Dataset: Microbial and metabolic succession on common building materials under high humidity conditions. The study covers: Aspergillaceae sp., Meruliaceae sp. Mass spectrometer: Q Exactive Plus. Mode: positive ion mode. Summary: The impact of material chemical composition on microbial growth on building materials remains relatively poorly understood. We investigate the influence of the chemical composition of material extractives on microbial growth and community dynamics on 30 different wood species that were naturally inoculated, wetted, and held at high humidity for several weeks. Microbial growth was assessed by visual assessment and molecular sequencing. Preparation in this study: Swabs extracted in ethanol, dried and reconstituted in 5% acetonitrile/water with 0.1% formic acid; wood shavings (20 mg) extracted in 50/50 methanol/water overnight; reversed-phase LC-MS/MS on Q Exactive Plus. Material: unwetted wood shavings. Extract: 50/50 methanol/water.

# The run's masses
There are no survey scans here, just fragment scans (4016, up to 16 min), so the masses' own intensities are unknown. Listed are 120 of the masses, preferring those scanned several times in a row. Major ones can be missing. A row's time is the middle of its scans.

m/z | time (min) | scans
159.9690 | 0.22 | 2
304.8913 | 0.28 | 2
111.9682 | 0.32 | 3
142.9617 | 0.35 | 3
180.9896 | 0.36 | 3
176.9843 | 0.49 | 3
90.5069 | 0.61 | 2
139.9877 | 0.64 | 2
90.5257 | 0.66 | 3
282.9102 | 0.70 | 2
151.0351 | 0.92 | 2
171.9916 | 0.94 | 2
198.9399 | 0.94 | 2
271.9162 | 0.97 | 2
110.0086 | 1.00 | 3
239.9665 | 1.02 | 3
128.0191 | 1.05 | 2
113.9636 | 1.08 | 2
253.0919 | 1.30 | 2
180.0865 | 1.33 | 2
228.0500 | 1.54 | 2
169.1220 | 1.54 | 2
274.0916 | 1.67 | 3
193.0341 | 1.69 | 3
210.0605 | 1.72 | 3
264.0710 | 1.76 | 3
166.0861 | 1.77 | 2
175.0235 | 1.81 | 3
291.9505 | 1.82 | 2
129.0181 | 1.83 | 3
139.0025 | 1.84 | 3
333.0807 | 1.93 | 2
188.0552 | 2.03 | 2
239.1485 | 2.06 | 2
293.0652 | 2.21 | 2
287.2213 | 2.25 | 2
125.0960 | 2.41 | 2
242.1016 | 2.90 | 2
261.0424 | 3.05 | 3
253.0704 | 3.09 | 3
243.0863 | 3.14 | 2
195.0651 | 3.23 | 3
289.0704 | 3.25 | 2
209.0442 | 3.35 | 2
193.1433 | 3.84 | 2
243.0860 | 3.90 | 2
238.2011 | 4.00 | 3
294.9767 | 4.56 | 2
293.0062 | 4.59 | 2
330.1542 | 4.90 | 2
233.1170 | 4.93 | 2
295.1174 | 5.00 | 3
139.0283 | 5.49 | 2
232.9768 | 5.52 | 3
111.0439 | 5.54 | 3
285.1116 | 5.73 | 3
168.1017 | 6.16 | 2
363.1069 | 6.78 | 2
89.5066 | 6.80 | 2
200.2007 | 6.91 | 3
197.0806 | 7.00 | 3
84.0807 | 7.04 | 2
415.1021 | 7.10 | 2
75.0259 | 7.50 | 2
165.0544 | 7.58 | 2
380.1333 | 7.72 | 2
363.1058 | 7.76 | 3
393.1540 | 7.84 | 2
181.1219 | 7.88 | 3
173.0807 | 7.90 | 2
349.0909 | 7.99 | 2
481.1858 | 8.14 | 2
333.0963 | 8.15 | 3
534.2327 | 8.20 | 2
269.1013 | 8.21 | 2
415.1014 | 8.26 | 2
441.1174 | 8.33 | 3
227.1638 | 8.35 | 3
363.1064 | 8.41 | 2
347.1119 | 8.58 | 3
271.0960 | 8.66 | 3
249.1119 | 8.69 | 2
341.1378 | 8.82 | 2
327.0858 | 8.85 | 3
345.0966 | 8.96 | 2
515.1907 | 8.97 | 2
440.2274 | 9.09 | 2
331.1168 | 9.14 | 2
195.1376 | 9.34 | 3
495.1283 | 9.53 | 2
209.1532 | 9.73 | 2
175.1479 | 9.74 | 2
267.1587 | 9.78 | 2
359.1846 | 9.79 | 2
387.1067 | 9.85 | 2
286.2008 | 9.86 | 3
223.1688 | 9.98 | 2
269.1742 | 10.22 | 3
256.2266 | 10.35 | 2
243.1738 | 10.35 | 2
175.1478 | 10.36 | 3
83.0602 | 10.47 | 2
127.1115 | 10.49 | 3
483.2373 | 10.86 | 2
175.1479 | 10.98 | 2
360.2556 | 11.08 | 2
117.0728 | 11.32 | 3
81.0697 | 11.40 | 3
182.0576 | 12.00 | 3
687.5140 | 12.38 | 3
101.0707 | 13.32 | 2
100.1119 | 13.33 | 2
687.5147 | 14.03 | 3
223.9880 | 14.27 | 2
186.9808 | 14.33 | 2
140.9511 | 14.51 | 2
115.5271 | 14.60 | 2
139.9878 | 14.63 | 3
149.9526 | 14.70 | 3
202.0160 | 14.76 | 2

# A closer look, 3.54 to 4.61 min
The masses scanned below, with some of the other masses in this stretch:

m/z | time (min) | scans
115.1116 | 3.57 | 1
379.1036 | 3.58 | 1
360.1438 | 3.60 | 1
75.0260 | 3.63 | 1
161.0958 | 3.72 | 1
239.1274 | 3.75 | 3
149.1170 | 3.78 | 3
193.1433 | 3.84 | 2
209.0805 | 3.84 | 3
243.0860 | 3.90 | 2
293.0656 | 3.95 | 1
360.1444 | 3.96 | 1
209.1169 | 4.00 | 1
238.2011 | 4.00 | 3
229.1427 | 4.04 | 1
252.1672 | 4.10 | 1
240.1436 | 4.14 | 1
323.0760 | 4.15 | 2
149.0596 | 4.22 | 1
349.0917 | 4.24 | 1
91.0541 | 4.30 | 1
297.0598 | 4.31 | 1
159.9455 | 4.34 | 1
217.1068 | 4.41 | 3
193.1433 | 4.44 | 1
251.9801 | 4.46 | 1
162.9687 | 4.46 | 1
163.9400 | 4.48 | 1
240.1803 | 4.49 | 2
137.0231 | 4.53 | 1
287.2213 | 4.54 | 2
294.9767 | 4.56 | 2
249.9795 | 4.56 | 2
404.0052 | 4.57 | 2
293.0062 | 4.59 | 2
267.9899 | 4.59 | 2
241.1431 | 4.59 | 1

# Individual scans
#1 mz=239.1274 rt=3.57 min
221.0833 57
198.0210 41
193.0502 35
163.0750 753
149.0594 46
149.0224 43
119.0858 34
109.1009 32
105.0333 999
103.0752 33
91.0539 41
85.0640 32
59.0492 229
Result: Ion C13H19O4+, likely [M+H]+ of C13H18O4; structure open. (p = 0.98).
Assigned peaks: 59.0492 C3H7O+ loss of C10H12O3; 91.0539 C7H7+ loss of C6H12O4; 105.0333 C7H5O+ loss of C6H14O3; 149.0594 C9H9O2+ loss of C4H10O2; 163.0750 C10H11O2+ loss of C3H8O2
Candidates for C13H18O4 [M+H]+, with the chance of each: 2-[2-(2-methoxyethoxy)ethoxy]-1-phenylethanone, COCCOCCOCC(=O)c1ccccc1 (14%); 1-(2-hydroxypropoxy)propan-2-yl benzoate, CC(O)COCC(C)OC(=O)c1ccccc1 (9%); other (77%)

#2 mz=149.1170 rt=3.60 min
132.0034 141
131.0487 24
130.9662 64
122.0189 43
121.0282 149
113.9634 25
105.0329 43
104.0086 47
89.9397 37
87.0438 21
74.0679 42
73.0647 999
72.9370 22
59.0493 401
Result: Ion C7H17O3+, likely [M+H]+ of C7H16O3; structure open. (p = 0.97).
Assigned peaks: 59.0493 C3H7O+ loss of C4H10O2; 73.0647 C4H9O+ loss of C3H8O2

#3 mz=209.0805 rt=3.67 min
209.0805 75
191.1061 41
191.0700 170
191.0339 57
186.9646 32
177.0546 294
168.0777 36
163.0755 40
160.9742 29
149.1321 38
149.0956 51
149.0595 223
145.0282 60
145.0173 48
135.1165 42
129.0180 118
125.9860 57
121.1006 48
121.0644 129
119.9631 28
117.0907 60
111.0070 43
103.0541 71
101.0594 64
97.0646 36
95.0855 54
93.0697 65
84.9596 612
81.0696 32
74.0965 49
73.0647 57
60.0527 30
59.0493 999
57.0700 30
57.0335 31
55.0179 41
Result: The ion is C11H13O4+. (p = 1.00).
Assigned peaks: 55.0179 C3H3O+ loss of C8H10O3; 59.0493 C3H7O+ loss of C8H6O3; 73.0647 C4H9O+ loss of C7H4O3; 93.0697 C7H9+ loss of C4H4O4; 95.0855 C7H11+ loss of C4H2O4; 101.0594 C5H9O2+ loss of C6H4O2; 103.0541 C8H7+ loss of C3H6O4; 111.0070 C5H3O3+ loss of C6H10O; 121.0644 C8H9O+ loss of C3H4O3; 121.1006 C9H13+ loss of C2O4; 129.0180 C5H5O4+ loss of C6H8; 145.0282 C9H5O2+; 149.0595 C9H9O2+ loss of C2H4O2; 177.0546 C10H9O3+ loss of CH4O; 191.0700 C11H11O3+ loss of H2O; 209.0805 C11H13O4+ (precursor)
Candidates for C11H12O4 [M+H]+, with the chance of each: Sinapaldehyde, COc1cc(C=CC=O)cc(OC)c1O (19%); Methyl ferulate, COC(=O)C=Cc1ccc(O)c(OC)c1 (6%); other (75%)

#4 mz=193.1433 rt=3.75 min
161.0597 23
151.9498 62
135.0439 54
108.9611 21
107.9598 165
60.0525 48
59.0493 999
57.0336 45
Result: Ion C9H21O4+, likely [M+H]+ of C9H20O4; structure open. (p = 0.96).
Assigned peaks: 57.0336 C3H5O+; 59.0493 C3H7O+ loss of C6H14O3
Candidates for C9H20O4 [M+H]+, with the chance of each: 2-[2-(2-hydroxypropoxy)propoxy]propan-1-ol, CC(O)COC(C)COC(C)CO (26%); 3-[3-(3-hydroxypropoxy)propoxy]propan-1-ol, OCCCOCCCOCCCO (3%); other (71%)

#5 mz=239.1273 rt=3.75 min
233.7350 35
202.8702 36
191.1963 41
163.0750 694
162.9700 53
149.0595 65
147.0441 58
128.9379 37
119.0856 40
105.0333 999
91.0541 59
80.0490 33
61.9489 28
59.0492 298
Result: Ion C13H19O4+, likely [M+H]+ of C13H18O4; structure open. (p = 0.97).
Assigned peaks: 59.0492 C3H7O+ loss of C10H12O3; 91.0541 C7H7+ loss of C6H12O4; 105.0333 C7H5O+ loss of C6H14O3; 119.0856 C9H11+ loss of C4H8O4; 149.0595 C9H9O2+ loss of C4H10O2; 163.0750 C10H11O2+ loss of C3H8O2
Candidates for C13H18O4 [M+H]+, with the chance of each: 2-[2-(2-methoxyethoxy)ethoxy]-1-phenylethanone, COCCOCCOCC(=O)c1ccccc1 (14%); 1-(2-hydroxypropoxy)propan-2-yl benzoate, CC(O)COCC(C)OC(=O)c1ccccc1 (9%); other (77%)

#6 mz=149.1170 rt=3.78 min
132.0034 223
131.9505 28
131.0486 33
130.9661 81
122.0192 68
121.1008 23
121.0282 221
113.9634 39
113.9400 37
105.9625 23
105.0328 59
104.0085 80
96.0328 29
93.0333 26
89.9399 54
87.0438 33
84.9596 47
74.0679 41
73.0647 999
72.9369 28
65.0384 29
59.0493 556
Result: Ion C7H17O3+, likely [M+H]+ of C7H16O3; structure open. (p = 0.98).
Assigned peaks: 59.0493 C3H7O+ loss of C4H10O2; 73.0647 C4H9O+ loss of C3H8O2

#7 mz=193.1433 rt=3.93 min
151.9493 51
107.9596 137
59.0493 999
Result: Ion C9H21O4+, likely [M+H]+ of C9H20O4; structure open. (p = 0.92).
Assigned peaks: 59.0493 C3H7O+ loss of C6H14O3
Candidates for C9H20O4 [M+H]+, with the chance of each: 2-[2-(2-hydroxypropoxy)propoxy]propan-1-ol, CC(O)COC(C)COC(C)CO (29%); 3-[3-(3-hydroxypropoxy)propoxy]propan-1-ol, OCCCOCCCOCCCO (5%); 1-[2-(2-hydroxypropoxy)propoxy]propan-2-ol, CC(O)COCC(C)OCC(C)O (3%); other (63%)

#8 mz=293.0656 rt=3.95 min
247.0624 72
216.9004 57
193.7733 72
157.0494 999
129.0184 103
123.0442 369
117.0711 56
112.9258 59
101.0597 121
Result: Best ion formula, uncertain: C14H13O7+. (p = 0.80).
Assigned peaks: 123.0442 C7H7O2+ loss of C7H6O5; 129.0184 C5H5O4+ loss of C9H8O3; 157.0494 C7H9O4+ loss of C7H4O3

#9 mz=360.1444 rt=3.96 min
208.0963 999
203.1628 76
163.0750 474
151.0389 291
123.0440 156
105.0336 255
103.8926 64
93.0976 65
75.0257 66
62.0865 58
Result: Ion C19H22NO6+, likely [M+H]+ of C19H21NO6; structure open. (p = 0.74).
Assigned peaks: 105.0336 C7H5O+; 123.0440 C7H7O2+; 151.0389 C8H7O3+; 163.0750 C10H11O2+ loss of C9H11NO4; 208.0963 C11H14NO3+ loss of C8H8O3

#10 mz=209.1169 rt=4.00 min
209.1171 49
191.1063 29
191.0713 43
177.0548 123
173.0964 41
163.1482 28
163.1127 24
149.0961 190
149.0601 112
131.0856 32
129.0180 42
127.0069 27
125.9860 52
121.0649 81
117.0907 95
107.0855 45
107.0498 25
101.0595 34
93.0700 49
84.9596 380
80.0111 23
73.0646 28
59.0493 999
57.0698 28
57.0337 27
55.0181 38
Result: Ion C12H17O3+, likely [M+H]+ of C12H16O3; structure open. (p = 0.82).
Assigned peaks: 59.0493 C3H7O+ loss of C9H10O2; 93.0700 C7H9+ loss of C5H8O3; 107.0855 C8H11+ loss of C4H6O3; 117.0907 C6H13O2+ loss of C6H4O; 121.0649 C8H9O+ loss of C4H8O2; 149.0601 C9H9O2+ loss of C3H8O; 149.0961 C10H13O+ loss of C2H4O2; 173.0964 C12H13O+ loss of 2 H2O; 209.1171 C12H17O3+ (precursor)
Candidates for C12H16O3 [M+H]+, with the chance of each: methyl 2-(4-methoxyphenyl)-2-methylpropanoate, COC(=O)C(C)(C)c1ccc(OC)cc1 (6%); methyl 2-(2-methoxyphenyl)-2-methylpropanoate, COC(=O)C(C)(C)c1ccccc1OC (4%); other (90%)

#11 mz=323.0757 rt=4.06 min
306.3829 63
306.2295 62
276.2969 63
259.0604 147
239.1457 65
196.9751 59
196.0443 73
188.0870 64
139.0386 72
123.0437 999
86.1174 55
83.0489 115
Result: Best ion formula, uncertain: C15H15O8+. Another ion of the same compound would help confirm this. (p = 0.73).
Assigned peaks: 83.0489 C5H7O+; 123.0437 C7H7O2+; 139.0386 C7H7O3+ loss of C8H8O5; 259.0604 C14H11O5+ loss of CH2O2 + H2O

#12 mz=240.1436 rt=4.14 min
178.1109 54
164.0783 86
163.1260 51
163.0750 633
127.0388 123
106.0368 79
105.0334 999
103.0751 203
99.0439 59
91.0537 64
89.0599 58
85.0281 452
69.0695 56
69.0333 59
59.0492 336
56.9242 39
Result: By mass alone: 103.0751 C5H11O2+, 89.0599 C4H9O2+, 59.0492 C3H7O+.

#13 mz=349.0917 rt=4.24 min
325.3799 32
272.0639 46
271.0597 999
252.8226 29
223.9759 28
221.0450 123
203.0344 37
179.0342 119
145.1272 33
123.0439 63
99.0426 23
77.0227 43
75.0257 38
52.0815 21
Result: Best ion formula, uncertain: C17H17O8+. (p = 0.64).
Assigned peaks: 77.0227 C2H5O3+; 123.0439 C7H7O2+; 179.0342 C9H7O4+ loss of C8H10O4; 221.0450 C11H9O5+ loss of C6H8O3; 271.0597 C15H11O5+ loss of C2H6O3

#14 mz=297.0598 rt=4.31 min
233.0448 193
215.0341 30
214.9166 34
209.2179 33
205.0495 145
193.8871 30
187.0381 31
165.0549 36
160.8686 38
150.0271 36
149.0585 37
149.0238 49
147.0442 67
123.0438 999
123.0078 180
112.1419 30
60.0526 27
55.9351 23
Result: The ion is C13H13O8+. (p = 0.97).
Assigned peaks: 123.0438 C7H7O2+ loss of C6H6O6; 147.0442 C9H7O2+ loss of C4H6O6; 149.0238 C8H5O3+ loss of C5H8O5; 205.0495 C11H9O4+ loss of C2H4O4; 233.0448 C12H9O5+ loss of CH2O2 + H2O

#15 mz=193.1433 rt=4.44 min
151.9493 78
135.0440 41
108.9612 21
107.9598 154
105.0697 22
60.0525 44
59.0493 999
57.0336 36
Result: Ion C9H21O4+, likely [M+H]+ of C9H20O4; structure open. (p = 0.92). Class: Organooxygen compounds.
Assigned peaks: 59.0493 C3H7O+ loss of C6H14O3
Candidates for C9H20O4 [M+H]+, with the chance of each: 2-[2-(2-hydroxypropoxy)propoxy]propan-1-ol, CC(O)COC(C)COC(C)CO (29%); 3-[3-(3-hydroxypropoxy)propoxy]propan-1-ol, OCCCOCCCOCCCO (5%); 1-[2-(2-hydroxypropoxy)propoxy]propan-2-ol, CC(O)COCC(C)OCC(C)O (3%); other (63%)

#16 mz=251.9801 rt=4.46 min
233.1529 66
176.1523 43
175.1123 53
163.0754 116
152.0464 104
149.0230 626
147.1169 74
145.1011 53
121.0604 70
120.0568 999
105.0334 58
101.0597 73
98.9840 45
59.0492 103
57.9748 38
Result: Not annotated.

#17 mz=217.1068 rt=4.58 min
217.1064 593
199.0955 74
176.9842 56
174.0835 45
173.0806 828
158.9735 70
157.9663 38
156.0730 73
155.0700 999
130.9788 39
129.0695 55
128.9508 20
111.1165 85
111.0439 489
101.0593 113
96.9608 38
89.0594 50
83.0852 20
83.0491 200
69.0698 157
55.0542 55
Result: The ion is C10H17O5+. (p = 0.99).
Assigned peaks: 55.0542 C4H7+ loss of C6H10O5; 69.0698 C5H9+ loss of C5H8O5; 83.0491 C5H7O+ loss of C5H10O4; 89.0594 C4H9O2+ loss of C6H8O3; 101.0593 C5H9O2+ loss of C5H8O3; 111.0439 C6H7O2+ loss of C4H10O3; 111.1165 C8H15+ loss of C2H2O5; 155.0700 C8H11O3+ loss of C2H6O2; 173.0806 C8H13O4+ loss of C2H4O; 199.0955 C10H15O4+ loss of H2O; 217.1064 C10H17O5+ (precursor)

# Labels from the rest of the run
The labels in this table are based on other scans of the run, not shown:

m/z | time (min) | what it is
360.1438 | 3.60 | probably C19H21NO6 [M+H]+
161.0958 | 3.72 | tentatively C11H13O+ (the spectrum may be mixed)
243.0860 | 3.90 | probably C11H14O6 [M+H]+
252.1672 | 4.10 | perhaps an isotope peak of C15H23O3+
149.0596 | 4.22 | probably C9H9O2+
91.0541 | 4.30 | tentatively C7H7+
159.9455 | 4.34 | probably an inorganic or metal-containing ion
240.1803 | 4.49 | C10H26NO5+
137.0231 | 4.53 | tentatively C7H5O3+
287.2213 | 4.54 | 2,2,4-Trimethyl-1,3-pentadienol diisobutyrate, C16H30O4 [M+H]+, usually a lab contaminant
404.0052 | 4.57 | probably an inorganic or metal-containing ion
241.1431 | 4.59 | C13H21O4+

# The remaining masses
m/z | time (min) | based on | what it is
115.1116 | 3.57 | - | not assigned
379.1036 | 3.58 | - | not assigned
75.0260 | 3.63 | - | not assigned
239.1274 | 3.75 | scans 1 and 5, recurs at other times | probably C13H18O4 [M+H]+ (perhaps background, or a peak's tail)
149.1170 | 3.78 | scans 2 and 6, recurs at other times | probably C7H16O3 [M+H]+ (perhaps background, or a peak's tail)
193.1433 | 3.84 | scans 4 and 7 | probably C9H20O4 [M+H]+
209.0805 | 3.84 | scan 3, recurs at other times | C11H13O4+ (perhaps background, or a peak's tail)
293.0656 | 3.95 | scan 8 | tentatively C14H13O7+
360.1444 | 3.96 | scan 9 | probably C19H21NO6 [M+H]+
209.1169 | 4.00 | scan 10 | probably C12H16O3 [M+H]+
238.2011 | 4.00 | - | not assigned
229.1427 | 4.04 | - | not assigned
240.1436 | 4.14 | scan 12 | not assigned
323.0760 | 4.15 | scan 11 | tentatively C15H15O8+
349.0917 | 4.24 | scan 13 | tentatively C17H17O8+
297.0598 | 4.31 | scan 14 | C13H13O8+
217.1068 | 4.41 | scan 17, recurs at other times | C10H17O5+ (perhaps background, or a peak's tail)
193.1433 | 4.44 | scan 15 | probably C9H20O4 [M+H]+
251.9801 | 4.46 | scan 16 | not assigned
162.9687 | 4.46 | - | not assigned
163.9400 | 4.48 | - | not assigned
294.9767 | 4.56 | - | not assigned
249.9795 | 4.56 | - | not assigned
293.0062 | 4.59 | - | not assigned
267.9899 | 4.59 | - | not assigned